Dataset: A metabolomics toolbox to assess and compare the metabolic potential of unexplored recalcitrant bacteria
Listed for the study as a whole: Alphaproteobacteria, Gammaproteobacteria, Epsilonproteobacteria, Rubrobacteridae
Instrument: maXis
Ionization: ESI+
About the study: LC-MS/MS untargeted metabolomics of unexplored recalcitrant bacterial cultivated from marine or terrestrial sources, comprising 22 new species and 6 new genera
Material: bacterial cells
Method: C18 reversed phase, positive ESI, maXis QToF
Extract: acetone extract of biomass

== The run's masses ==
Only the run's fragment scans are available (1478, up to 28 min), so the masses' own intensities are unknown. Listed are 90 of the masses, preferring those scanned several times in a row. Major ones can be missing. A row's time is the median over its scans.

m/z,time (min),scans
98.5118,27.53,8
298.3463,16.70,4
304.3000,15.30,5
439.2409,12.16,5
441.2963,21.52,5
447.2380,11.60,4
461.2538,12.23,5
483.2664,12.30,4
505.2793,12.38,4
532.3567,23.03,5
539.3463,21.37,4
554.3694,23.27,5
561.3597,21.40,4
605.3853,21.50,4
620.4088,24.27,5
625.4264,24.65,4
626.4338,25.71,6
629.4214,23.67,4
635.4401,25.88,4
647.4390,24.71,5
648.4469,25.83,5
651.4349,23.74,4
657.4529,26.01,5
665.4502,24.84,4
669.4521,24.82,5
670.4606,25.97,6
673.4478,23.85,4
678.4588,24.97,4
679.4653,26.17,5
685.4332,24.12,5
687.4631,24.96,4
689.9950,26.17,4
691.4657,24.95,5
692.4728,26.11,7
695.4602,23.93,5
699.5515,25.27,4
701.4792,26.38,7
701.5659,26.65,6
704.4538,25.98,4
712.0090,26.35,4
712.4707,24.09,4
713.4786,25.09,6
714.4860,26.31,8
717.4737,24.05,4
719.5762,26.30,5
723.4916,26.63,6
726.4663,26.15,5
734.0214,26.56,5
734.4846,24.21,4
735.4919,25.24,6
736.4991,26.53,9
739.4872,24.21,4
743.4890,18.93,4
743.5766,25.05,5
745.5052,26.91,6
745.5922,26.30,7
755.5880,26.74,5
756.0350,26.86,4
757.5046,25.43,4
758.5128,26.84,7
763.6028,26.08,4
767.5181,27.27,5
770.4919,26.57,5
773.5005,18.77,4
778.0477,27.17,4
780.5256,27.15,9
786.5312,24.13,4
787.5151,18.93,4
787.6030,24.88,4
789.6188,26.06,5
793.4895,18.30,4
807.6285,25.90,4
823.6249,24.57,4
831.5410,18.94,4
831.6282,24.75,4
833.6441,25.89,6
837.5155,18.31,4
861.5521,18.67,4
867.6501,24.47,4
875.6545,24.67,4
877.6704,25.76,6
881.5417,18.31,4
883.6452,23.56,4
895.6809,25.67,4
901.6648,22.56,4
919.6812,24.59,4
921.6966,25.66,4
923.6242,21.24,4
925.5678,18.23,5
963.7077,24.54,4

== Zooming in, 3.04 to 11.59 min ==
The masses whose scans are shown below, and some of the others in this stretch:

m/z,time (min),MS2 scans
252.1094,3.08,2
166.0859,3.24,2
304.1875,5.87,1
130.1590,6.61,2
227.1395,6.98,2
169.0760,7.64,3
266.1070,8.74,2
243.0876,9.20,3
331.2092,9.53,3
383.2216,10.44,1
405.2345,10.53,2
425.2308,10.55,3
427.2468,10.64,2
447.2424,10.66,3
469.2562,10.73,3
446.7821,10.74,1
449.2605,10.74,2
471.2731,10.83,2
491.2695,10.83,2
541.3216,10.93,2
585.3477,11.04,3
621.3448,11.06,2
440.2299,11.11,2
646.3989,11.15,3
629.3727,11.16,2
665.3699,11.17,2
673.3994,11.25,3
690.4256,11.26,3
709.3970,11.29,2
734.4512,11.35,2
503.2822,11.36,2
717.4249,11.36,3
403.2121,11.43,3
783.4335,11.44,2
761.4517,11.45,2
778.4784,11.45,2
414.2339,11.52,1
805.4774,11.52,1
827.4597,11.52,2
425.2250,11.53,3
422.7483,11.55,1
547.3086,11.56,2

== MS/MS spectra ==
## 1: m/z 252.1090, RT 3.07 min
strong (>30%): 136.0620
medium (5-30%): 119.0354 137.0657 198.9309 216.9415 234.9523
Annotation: [M+H]+ of C10H13N5O3, probably Deoxyadenosine, Nc1ncnc2c1ncn2C1CC(O)C(CO)O1. (p = 0.78).
Candidates for C10H13N5O3 [M+H]+, with the chance of each: Deoxyadenosine, Nc1ncnc2c1ncn2C1CC(O)C(CO)O1, p=0.78 | none of these, p=0.22
Annotated peaks: 119.0354 C5H3N4+ | 136.0620 C5H6N5+ protonated adenine

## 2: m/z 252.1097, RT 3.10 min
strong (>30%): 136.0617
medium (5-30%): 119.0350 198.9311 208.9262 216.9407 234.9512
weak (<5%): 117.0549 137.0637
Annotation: [M+H]+ of C10H13N5O3; best candidate, uncertain: Deoxyadenosine, Nc1ncnc2c1ncn2C1CC(O)C(CO)O1. (p = 0.53).
Candidates for C10H13N5O3 [M+H]+, with the chance of each: Deoxyadenosine, Nc1ncnc2c1ncn2C1CC(O)C(CO)O1, p=0.53 | 5'-deoxyadenosine, CC1OC(n2cnc3c(N)ncnc32)C(O)C1O, p=0.05 | none of these, p=0.42
Annotated peaks: 117.0549 C5H9O3+ | 119.0350 C5H3N4+ | 136.0617 C5H6N5+

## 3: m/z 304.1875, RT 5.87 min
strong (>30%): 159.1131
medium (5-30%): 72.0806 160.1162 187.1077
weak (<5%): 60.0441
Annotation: [M+H]+ of C13H25N3O5; a weak lead is Ser-Val-Val, CC(C)C(NC(=O)C(NC(=O)C(N)CO)C(C)C)C(=O)O or something close to it. (p = 0.65).
Annotated peaks: 60.0441 C2H6NO+ | 72.0806 C4H10N+ | 159.1131 C7H15N2O2+ | 187.1077 C8H15N2O3+

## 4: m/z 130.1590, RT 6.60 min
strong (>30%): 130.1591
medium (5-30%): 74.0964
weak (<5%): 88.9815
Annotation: Ion formula C8H20N+; adduct and structure open. (p = 0.94). Likely class: Organonitrogen compounds.
Annotated peaks: 74.0964 C4H12N+ (C4H8 lost) | 130.1591 C8H20N+ (precursor)

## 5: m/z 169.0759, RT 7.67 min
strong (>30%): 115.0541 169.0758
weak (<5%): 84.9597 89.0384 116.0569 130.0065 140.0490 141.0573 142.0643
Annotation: [M+H]+ of C11H8N2; best candidate, uncertain: Norharman, c1ccc2c(c1)[nH]c1cnccc12. (p = 0.59). Likely class: Indoles and derivatives.
Candidates for C11H8N2 [M+H]+, with the chance of each: Norharman, c1ccc2c(c1)[nH]c1cnccc12, p=0.59 | 5-Carboline, c1ccc2c(c1)[nH]c1ccncc12, p=0.05 | none of these, p=0.36
Annotated peaks: 89.0384 C7H5+ (C4H4N2 lost) | 115.0541 C9H7+ (C2H2N2 lost) | 140.0490 C10H6N+ (CH3N lost) | 142.0643 C10H8N+ (HCN lost) | 169.0758 C11H9N2+ (precursor)

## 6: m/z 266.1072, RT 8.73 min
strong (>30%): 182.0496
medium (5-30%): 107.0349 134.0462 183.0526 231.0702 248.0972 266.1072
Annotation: [M+H]+ of C11H15N5OS, probably CSc1nc(NCC=C(C)CO)c2[nH]cnc2n1. (p = 0.79). Likely class: Imidazopyrimidines.
Candidates for C11H15N5OS [M+H]+, with the chance of each: CSc1nc(NCC=C(C)CO)c2[nH]cnc2n1, p=0.79 | none of these, p=0.21
Annotated peaks: 107.0349 C4H3N4+ | 134.0462 C5H4N5+ | 182.0496 C6H8N5S+ (*Nc1nc(SC)nc2nc[nH]c12) | 231.0702 C11H11N4S+ (H2O + NH3 lost) | 248.0972 C11H14N5S+ (H2O lost) | 266.1072 C11H16N5OS+ (precursor)

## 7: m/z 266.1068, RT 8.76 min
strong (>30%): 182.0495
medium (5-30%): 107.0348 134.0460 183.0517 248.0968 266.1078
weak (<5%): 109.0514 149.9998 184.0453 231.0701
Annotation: [M+H]+ of C11H15N5OS, probably CSc1nc(NCC=C(C)CO)c2[nH]cnc2n1. (p = 0.72). Likely class: Imidazopyrimidines.
Candidates for C11H15N5OS [M+H]+, with the chance of each: CSc1nc(NCC=C(C)CO)c2[nH]cnc2n1, p=0.72 | none of these, p=0.28
Annotated peaks: 107.0348 C4H3N4+ | 134.0460 C5H4N5+ | 182.0495 C6H8N5S+ (*Nc1nc(SC)nc2nc[nH]c12) | 231.0701 C11H11N4S+ (H2O + NH3 lost) | 248.0968 C11H14N5S+ (H2O lost) | 266.1078 C11H16N5OS+ (precursor)

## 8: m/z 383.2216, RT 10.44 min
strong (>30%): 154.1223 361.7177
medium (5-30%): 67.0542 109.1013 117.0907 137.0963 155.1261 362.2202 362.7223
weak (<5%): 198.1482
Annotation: Low-mass fragments fit 109.1013 C8H13+, 67.0542 C5H7+.

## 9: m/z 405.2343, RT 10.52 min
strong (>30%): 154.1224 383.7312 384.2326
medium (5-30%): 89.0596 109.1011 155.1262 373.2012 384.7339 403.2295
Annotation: Low-mass fragments fit 109.1011 C8H13+, 89.0596 C4H9O2+.

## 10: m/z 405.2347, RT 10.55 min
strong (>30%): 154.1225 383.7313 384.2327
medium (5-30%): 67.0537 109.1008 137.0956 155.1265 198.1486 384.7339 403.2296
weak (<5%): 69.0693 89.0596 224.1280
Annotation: Low-mass fragments fit 109.1008 C8H13+, 67.0537 C5H7+.

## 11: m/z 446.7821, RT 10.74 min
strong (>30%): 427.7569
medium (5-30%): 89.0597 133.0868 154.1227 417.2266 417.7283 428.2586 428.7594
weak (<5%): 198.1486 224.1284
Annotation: Low-mass fragments fit 133.0868 C6H13O3+, 89.0597 C4H9O2+.

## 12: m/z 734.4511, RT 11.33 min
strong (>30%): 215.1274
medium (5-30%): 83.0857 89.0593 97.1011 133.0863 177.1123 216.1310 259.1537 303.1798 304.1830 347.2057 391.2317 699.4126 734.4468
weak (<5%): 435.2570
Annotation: Likely formula C33H64O16 ([M+NH4]+, ion C33H68NO16+). (p = 0.85).
Annotated peaks: 83.0857 C6H11+ | 89.0593 C4H9O2+ | 97.1011 C7H13+ | 133.0863 C6H13O3+ | 177.1123 C8H17O4+ | 215.1274 C11H19O4+ | 259.1537 C13H23O5+ | 303.1798 C15H27O6+ | 347.2057 C17H31O7+ | 391.2317 C19H35O8+ | 699.4126 C33H63O15+ (H2O + NH3 lost) | 734.4468 C33H68NO16+ (precursor)

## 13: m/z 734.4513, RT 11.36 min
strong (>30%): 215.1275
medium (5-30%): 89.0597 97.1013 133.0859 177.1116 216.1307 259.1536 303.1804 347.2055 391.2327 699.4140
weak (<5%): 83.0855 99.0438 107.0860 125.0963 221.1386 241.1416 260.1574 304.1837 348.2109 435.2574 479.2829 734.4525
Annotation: Likely formula C33H64O16 ([M+NH4]+, ion C33H68NO16+). (p = 0.85).
Annotated peaks: 89.0597 C4H9O2+ | 97.1013 C7H13+ | 125.0963 C8H13O+ | 133.0859 C6H13O3+ | 177.1116 C8H17O4+ | 215.1275 C11H19O4+ | 259.1536 C13H23O5+ | 303.1804 C15H27O6+ | 347.2055 C17H31O7+ | 391.2327 C19H35O8+ | 699.4140 C33H63O15+ (H2O + NH3 lost) | 734.4525 C33H68NO16+ (precursor)

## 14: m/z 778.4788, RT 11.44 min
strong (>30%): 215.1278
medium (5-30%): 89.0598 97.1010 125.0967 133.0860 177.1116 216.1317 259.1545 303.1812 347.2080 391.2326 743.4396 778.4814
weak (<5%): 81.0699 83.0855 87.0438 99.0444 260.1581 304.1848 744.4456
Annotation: Likely formula C35H68O17 ([M+NH4]+, ion C35H72NO17+). (p = 0.97).
Candidates for C35H68O17 [M+NH4]+, with the chance of each: O=C(O)CCCCCCCC(=O)OCCOCCOCCOCCOCCOCCOCCOCCOCCOCCOCCOCCOCCO (in silico), p=0.22 | none of these, p=0.78
Annotated peaks: 83.0855 C6H11+ | 87.0438 C4H7O2+ | 89.0598 C4H9O2+ | 97.1010 C7H13+ | 99.0444 C5H7O2+ | 125.0967 C8H13O+ | 133.0860 C6H13O3+ | 177.1116 C8H17O4+ | 215.1278 C11H19O4+ | 259.1545 C13H23O5+ | 303.1812 C15H27O6+ | 347.2080 C17H31O7+ | 391.2326 C19H35O8+ | 743.4396 C35H67O16+ (H2O + NH3 lost) | 778.4814 C35H72NO17+ (precursor)

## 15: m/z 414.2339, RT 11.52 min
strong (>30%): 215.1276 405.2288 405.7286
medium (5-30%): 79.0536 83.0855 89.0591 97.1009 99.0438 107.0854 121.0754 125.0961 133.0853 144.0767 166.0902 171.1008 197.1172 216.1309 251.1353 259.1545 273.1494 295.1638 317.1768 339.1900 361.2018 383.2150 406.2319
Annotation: Low-mass fragments fit 121.0754 C7H9N2+, 107.0854 C8H11+, 97.1009 C7H13+, 89.0591 C4H9O2+, 83.0855 C6H11+, 79.0536 C6H7+. Commonly read as 89.0591 (polyethylene glycol unit), though other structures fit.

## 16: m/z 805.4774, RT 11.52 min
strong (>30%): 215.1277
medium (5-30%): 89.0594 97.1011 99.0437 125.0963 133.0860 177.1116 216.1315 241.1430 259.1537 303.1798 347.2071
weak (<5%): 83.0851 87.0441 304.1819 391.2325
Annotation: Best ion formula, uncertain: C37H73O18+. (p = 0.72).
Annotated peaks: 83.0851 C6H11+ | 87.0441 C4H7O2+ | 89.0594 C4H9O2+ | 97.1011 C7H13+ | 99.0437 C5H7O2+ | 125.0963 C8H13O+ | 133.0860 C6H13O3+ | 177.1116 C8H17O4+ | 215.1277 C11H19O4+ | 241.1430 C13H21O4+ | 259.1537 C13H23O5+ | 303.1798 C15H27O6+ | 347.2071 C17H31O7+ | 391.2325 C19H35O8+

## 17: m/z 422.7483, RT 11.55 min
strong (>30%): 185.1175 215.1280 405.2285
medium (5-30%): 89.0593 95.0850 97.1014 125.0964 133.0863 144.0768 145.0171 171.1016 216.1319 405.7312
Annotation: Low-mass fragments fit 97.1014 C7H13+, 95.0850 C7H11+, 89.0593 C4H9O2+. Commonly read as 89.0593 (polyethylene glycol unit), though other structures fit.

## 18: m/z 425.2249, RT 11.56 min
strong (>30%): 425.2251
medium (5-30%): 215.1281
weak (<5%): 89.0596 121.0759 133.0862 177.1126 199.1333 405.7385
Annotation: Low-mass fragments fit 121.0759 C7H9N2+, 89.0596 C4H9O2+. Commonly read as 89.0596 (polyethylene glycol unit), though other structures fit. Candidate ion formulas, none certain: C16H33N4O9+, score 0.13.

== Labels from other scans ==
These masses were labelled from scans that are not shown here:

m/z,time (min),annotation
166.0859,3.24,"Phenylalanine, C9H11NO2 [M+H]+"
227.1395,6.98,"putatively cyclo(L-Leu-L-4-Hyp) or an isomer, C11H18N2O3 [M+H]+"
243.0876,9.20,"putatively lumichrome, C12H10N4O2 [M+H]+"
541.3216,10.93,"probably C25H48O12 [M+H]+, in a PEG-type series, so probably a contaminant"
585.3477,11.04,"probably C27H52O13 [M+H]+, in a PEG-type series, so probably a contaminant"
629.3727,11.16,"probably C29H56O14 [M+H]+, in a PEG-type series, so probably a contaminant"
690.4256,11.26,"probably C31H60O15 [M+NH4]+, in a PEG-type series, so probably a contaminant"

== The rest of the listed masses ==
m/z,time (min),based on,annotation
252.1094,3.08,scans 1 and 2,"likely Deoxyadenosine, C10H13N5O3 [M+H]+"
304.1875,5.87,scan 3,"tentatively Ser-Val-Val or an isomer, C13H25N3O5 [M+H]+"
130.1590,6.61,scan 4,C8H20N+
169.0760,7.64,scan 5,"tentatively Norharman, C11H8N2 [M+H]+"
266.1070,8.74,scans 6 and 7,"likely CSc1nc(NCC=C(C)CO)c2[nH]cnc2n1, C11H15N5OS [M+H]+"
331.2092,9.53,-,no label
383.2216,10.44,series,"likely an ethoxylated polymer, one of a series 44.026 Da apart in neutral mass"
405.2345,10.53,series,"likely an ethoxylated polymer, one of a series 44.026 Da apart in neutral mass"
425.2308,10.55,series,"likely an ethoxylated polymer, one of a series 44.026 Da apart in neutral mass"
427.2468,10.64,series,"likely an ethoxylated polymer, one of a series 44.026 Da apart in neutral mass"
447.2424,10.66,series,"likely an ethoxylated polymer, one of a series 44.026 Da apart in neutral mass"
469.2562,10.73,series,"likely an ethoxylated polymer, one of a series 44.026 Da apart in neutral mass"
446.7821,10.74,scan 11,no label
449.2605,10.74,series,"likely an ethoxylated polymer, one of a series 44.026 Da apart in neutral mass"
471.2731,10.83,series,"likely an ethoxylated polymer, one of a series 44.026 Da apart in neutral mass"
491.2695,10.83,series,"likely an ethoxylated polymer, one of a series 44.026 Da apart in neutral mass"
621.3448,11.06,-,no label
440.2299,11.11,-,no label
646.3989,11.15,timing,"probably [M+NH4]+ of the molecule that gives 629.3727 (C29H56O14), in a PEG-type series, so probably a contaminant"
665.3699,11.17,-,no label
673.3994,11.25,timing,"probably [M+H]+ of the molecule that gives 690.4256 (C31H60O15), in a PEG-type series, so probably a contaminant"
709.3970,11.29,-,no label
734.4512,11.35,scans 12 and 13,"probably C33H64O16 [M+NH4]+, in a PEG-type series, so probably a contaminant"
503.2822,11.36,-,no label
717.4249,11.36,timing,"probably [M+H]+ of the molecule that gives 734.4512 (C33H64O16), in a PEG-type series, so probably a contaminant"
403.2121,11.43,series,"likely an ethoxylated polymer, one of a series 44.026 Da apart in neutral mass"
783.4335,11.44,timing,"probably [M+Na]+ of the molecule that gives 778.4784 (C35H68O17), in a PEG-type series, so probably a contaminant"
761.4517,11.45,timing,"probably [M+H]+ of the molecule that gives 778.4784 (C35H68O17), in a PEG-type series, so probably a contaminant"
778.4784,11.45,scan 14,"probably C35H68O17 [M+NH4]+, in a PEG-type series, so probably a contaminant"
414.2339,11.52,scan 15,no label
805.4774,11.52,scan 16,"tentatively C37H73O18+, in a PEG-type series, so probably a contaminant"
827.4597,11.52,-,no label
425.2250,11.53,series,"likely an ethoxylated polymer, one of a series 44.026 Da apart in neutral mass"
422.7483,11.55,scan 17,no label
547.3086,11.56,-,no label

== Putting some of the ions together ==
- At 11.16 min, 2 masses probably come from one molecule, C29H56O14, in a PEG-type series, so probably a contaminant: 629.3727 [M+H]+ and 646.3989 [M+NH4]+.
- At 11.26 min, 2 masses probably come from one molecule, C31H60O15, in a PEG-type series, so probably a contaminant: 690.4256 [M+NH4]+ and 673.3994 [M+H]+.
- At 11.35 min, 2 masses probably come from one molecule, C33H64O16, in a PEG-type series, so probably a contaminant: 734.4512 [M+NH4]+ and 717.4249 [M+H]+.
- At 11.45 min, 3 masses probably come from one molecule, C35H68O17, in a PEG-type series, so probably a contaminant: 778.4784 [M+NH4]+, 761.4517 [M+H]+ and 783.4335 [M+Na]+.